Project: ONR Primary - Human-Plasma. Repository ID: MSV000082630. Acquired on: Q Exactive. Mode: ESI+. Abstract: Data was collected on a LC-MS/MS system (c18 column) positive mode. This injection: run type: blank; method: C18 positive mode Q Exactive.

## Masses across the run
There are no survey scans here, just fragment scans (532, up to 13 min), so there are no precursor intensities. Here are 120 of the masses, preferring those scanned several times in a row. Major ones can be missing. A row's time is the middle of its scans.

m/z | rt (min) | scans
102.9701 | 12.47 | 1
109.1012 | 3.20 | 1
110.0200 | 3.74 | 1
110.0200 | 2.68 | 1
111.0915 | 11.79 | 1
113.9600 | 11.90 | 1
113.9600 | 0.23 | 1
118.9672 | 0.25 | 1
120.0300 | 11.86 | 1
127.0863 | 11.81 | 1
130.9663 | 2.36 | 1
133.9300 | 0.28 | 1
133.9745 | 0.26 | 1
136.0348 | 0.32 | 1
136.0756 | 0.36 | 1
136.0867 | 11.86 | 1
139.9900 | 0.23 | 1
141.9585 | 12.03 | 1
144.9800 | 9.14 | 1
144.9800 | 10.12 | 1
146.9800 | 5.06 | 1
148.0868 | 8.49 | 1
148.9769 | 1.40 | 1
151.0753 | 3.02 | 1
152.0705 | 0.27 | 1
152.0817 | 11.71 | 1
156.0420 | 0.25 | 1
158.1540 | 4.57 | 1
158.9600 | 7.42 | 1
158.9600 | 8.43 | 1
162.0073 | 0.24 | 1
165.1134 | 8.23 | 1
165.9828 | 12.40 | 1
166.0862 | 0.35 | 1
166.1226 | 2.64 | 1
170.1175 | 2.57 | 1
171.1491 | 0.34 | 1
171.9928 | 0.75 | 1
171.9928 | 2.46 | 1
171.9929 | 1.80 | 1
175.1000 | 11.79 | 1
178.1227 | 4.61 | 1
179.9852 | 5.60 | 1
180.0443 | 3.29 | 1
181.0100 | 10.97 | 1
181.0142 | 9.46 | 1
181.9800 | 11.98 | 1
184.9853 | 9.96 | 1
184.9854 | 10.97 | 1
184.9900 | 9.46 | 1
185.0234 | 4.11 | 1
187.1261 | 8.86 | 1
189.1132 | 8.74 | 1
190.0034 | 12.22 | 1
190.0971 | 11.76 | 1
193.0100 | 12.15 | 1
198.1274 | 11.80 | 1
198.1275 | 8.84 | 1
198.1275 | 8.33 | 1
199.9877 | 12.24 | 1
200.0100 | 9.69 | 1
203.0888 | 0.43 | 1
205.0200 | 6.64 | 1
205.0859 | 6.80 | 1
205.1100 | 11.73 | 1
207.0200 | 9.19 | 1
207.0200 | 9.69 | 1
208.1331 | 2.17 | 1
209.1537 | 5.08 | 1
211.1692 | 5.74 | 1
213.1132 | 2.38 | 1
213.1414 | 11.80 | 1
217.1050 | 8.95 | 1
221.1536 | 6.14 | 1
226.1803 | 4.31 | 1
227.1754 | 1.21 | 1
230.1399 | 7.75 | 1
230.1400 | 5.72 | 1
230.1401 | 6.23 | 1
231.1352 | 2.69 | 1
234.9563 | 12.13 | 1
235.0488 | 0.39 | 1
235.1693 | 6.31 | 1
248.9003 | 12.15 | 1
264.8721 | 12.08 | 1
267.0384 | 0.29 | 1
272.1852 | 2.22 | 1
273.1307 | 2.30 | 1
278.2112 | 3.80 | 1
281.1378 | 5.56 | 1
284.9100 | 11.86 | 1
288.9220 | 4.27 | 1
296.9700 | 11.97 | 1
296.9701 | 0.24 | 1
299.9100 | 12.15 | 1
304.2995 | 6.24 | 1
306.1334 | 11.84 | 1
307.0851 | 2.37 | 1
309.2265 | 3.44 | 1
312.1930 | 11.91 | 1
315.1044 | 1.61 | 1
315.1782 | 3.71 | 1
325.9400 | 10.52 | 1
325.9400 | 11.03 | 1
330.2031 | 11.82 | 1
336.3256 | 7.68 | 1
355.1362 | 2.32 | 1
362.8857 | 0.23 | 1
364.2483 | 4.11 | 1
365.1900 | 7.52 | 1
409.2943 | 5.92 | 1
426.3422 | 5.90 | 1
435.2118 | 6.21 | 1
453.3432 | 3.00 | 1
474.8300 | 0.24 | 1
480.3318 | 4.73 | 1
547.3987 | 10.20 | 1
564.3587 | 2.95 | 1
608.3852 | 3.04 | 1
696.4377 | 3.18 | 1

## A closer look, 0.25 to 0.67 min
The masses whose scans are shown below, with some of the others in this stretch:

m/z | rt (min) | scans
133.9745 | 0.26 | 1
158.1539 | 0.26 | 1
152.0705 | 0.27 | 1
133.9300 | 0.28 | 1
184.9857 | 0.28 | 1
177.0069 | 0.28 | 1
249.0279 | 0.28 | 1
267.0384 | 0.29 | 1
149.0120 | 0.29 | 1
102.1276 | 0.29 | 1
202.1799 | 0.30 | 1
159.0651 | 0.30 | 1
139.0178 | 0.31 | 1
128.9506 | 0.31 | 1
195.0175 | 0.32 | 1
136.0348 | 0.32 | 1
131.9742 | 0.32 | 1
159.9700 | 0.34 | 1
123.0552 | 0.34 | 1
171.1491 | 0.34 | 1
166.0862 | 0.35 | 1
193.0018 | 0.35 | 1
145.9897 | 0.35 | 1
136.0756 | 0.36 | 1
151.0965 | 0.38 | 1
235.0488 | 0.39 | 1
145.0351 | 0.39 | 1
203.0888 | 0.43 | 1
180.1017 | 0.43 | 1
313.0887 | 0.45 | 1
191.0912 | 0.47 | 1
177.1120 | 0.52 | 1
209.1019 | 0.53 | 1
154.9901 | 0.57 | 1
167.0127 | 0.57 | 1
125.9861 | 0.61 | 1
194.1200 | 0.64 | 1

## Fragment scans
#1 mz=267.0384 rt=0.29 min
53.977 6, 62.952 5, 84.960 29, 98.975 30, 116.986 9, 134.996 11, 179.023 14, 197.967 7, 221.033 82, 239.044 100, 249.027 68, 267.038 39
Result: Reads as calcium adduct ion (CaC7H15O8+).

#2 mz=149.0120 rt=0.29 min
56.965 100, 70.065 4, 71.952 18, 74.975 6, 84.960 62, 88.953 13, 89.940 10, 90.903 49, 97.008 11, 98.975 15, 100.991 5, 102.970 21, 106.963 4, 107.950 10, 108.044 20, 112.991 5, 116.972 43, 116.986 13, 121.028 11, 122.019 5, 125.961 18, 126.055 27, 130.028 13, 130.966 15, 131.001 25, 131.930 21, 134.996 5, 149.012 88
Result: Likely inorganic or metal-containing ion.

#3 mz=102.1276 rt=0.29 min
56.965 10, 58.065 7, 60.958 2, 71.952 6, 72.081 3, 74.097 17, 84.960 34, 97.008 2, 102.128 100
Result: Composition C6H16N+; not identified further.

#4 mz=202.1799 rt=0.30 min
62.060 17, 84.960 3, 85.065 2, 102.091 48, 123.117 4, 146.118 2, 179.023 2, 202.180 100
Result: [M+H]+ of C11H23NO2, probably 4-Hydroxy-1-(2-hydroxyethyl)-2,2,6,6-tetramethylpiperidine, CC1(C)CC(O)CC(C)(C)N1CCO. Likely class: Piperidines.
Peak assignments: m/z 62.060 C2H8NO+ (loss of C9H16O); m/z 102.091 C5H12NO+ (loss of C6H12O); m/z 123.117 C9H15+; m/z 202.180 C11H24NO2+ precursor
Possible structures for C11H23NO2 [M+H]+ (probability): 4-Hydroxy-1-(2-hydroxyethyl)-2,2,6,6-tetramethylpiperidine, CC1(C)CC(O)CC(C)(C)N1CCO 78%; 1-(2-hydroxyethyl)-2,2,5,6-tetramethylpiperidin-4-ol, CC1C(O)CC(C)(C)N(CCO)C1C 4%; 1-(2-hydroxyethyl)-2,2,5,5-tetramethylpiperidin-4-ol, CC1(C)CN(CCO)C(C)(C)CC1O 4%; none of these 14%

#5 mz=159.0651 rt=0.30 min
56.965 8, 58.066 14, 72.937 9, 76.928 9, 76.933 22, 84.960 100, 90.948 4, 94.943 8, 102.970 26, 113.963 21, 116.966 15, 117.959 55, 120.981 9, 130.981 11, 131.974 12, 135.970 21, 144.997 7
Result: Likely inorganic or metal-containing ion. A better scan would help confirm this.

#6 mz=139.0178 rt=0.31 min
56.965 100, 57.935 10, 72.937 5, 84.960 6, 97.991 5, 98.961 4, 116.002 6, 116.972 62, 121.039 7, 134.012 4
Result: Likely inorganic or metal-containing ion.

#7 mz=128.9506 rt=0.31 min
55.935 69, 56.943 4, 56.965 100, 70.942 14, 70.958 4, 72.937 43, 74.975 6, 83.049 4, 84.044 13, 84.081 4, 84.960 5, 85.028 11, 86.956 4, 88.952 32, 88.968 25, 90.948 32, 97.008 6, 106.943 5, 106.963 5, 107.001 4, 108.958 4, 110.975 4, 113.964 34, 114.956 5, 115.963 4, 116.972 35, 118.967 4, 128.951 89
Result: Likely inorganic or metal-containing ion.

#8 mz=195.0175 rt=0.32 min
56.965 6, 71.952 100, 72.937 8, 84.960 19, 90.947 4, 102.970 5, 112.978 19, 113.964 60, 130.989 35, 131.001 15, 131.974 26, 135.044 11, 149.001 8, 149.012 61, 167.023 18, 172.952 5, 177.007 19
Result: Likely metal adduct ion.

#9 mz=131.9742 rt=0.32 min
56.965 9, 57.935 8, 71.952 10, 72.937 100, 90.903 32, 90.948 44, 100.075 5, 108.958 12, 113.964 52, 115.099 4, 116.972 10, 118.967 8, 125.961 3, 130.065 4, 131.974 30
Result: Likely inorganic or metal-containing ion.

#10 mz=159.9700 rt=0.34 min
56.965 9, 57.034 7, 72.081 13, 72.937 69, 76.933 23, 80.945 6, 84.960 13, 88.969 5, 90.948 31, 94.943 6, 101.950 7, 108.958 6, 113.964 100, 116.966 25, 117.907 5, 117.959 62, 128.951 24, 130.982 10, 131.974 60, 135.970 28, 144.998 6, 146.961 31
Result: Likely inorganic or metal-containing ion.

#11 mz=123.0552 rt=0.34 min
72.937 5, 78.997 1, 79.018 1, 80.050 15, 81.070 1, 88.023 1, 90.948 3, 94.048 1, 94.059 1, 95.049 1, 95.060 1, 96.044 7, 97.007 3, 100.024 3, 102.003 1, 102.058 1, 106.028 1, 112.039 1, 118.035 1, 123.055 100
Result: [M+H]+ of C6H6N2O, probably Nicotinamide, NC(=O)c1cccnc1. Likely class: Pyridines and derivatives.
Peak assignments: m/z 79.018 C5H3O+ (loss of CH4N2); m/z 80.050 C5H6N+ (loss of HNCO); m/z 95.060 C5H7N2+ (loss of CO); m/z 96.044 C5H6NO+ (loss of HCN); m/z 106.028 C6H4NO+ (loss of NH3); m/z 123.055 C6H7N2O+ precursor
Possible structures for C6H6N2O [M+H]+ (probability): Nicotinamide, NC(=O)c1cccnc1 85%; Isonicotinamide, NC(=O)c1ccncc1 5%; none of these 10%

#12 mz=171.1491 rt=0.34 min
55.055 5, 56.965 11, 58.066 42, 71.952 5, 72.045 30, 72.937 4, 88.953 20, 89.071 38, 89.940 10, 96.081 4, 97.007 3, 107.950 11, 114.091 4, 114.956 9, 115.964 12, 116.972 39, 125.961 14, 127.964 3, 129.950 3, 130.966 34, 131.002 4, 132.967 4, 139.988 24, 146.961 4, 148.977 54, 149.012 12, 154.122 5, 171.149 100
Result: Likely formula C9H18N2O ([M+H]+, ion C9H19N2O+). Some main peaks are unassigned, so the spectrum may be mixed.

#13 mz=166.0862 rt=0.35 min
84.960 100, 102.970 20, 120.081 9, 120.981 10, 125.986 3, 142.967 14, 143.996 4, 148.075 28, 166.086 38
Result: Composition C9H12NO2+; not identified further. Some main peaks are unassigned, so the spectrum may be mixed.

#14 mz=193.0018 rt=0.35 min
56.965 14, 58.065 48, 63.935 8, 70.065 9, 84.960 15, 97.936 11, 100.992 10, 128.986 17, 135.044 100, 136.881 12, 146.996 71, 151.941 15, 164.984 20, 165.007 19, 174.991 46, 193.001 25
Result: Precursor loses H2O to 174.991, CO to 165.007, CH2O2 to 146.996, CH2O2 + H2O to 128.986.

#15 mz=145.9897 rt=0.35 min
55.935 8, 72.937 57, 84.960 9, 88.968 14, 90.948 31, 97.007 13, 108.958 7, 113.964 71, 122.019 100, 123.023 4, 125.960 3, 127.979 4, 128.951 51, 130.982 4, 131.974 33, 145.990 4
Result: Likely inorganic or metal-containing ion.

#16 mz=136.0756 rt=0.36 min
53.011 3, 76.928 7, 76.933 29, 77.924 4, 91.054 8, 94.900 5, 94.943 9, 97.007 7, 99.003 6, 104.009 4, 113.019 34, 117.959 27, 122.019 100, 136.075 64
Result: Composition C8H10NO+; not identified further. A better scan would help confirm this.

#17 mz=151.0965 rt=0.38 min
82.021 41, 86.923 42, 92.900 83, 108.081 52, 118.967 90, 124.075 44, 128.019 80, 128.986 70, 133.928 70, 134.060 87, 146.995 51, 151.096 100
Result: Tentative composition C6H15O4+.

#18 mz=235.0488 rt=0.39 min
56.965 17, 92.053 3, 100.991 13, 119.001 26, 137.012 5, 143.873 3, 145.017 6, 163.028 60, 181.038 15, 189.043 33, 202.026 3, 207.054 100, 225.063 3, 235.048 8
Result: Likely metal adduct ion.

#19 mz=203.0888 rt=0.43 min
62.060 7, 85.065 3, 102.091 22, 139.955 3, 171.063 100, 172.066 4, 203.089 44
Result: Tentative composition C7H16NaO5+.
Peak assignments: m/z 171.063 C6H12NaO4+ (loss of CH4O); m/z 203.089 C7H16NaO5+ precursor

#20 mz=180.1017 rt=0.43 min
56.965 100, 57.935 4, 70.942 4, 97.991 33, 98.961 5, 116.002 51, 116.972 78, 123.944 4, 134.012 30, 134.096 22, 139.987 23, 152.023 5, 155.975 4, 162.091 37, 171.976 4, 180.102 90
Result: Composition C10H14NO2+; not identified further. Some main peaks are unassigned, so the spectrum may be mixed.

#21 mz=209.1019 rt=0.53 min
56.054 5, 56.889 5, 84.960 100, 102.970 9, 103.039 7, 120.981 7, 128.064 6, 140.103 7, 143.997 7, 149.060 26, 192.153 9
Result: Tentative composition C8H17O6+. Another ion of the same compound would help confirm this. Some main peaks are unassigned, so the spectrum may be mixed.

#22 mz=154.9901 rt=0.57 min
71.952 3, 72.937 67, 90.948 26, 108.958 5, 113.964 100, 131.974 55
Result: Likely inorganic or metal-containing ion.

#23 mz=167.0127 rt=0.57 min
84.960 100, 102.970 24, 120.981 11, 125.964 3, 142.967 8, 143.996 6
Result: Likely inorganic or metal-containing ion.

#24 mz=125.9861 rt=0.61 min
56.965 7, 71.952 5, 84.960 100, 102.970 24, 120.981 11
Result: Reads as calcium adduct ion (CaC3H4NO2+).

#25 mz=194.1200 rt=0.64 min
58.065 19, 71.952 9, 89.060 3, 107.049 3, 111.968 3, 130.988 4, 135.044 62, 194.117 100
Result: Likely formula C11H15NO2 ([M+H]+, ion C11H16NO2+).
Peak assignments: m/z 58.065 C3H8N+ (loss of C8H8O2); m/z 107.049 C7H7O+ (loss of C4H9NO); m/z 135.044 C8H7O2+ (loss of C3H9N); m/z 194.117 C11H16NO2+ precursor
Possible structures for C11H15NO2 [M+H]+ (probability): Butyl 4-aminobenzoate, CCCCOC(=O)c1ccc(N)cc1 17%; pentyl pyridine-4-carboxylate, CCCCCOC(=O)c1ccncc1 4%; none of these 79%

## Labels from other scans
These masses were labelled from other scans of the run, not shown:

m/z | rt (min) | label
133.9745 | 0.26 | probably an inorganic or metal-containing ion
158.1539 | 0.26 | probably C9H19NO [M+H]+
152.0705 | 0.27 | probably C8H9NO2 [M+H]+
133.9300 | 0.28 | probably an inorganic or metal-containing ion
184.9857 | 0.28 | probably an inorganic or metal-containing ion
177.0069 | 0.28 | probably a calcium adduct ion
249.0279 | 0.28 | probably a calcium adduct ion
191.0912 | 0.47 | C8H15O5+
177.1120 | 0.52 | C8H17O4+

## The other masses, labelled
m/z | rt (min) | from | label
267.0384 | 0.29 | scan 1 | probably a calcium adduct ion
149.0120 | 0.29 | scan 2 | probably an inorganic or metal-containing ion
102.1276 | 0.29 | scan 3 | probably C6H16N+
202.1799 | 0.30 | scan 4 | likely 4-Hydroxy-1-(2-hydroxyethyl)-2,2,6,6-tetramethylpiperidine, C11H23NO2 [M+H]+, usually a lab contaminant
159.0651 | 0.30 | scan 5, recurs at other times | probably an inorganic or metal-containing ion (perhaps background, or a peak's tail)
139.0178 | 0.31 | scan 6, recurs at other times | probably an inorganic or metal-containing ion (perhaps background, or a peak's tail)
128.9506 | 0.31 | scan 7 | probably an inorganic or metal-containing ion
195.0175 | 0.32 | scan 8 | probably a metal adduct ion
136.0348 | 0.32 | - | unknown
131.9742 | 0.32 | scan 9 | probably an inorganic or metal-containing ion
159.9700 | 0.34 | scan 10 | probably an inorganic or metal-containing ion
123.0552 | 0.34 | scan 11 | likely Nicotinamide, C6H6N2O [M+H]+
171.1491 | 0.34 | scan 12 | probably C9H18N2O [M+H]+ (the spectrum may be mixed)
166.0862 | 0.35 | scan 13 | probably C9H12NO2+ (the spectrum may be mixed)
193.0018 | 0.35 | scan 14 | unknown
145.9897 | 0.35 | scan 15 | probably an inorganic or metal-containing ion
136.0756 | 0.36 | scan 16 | probably C8H10NO+
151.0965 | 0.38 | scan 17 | tentatively C6H15O4+
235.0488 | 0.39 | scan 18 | probably a metal adduct ion
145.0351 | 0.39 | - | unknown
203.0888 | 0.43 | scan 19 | tentatively C7H16NaO5+
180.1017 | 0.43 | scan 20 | probably C10H14NO2+ (the spectrum may be mixed)
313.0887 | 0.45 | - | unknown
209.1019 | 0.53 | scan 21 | tentatively C8H17O6+ (the spectrum may be mixed)
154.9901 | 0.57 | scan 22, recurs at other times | probably an inorganic or metal-containing ion (perhaps background, or a peak's tail)
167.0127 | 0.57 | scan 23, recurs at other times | probably an inorganic or metal-containing ion (perhaps background, or a peak's tail)
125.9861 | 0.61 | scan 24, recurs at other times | probably a calcium adduct ion (perhaps background, or a peak's tail)
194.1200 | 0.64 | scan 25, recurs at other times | probably C11H15NO2 [M+H]+ (perhaps background, or a peak's tail)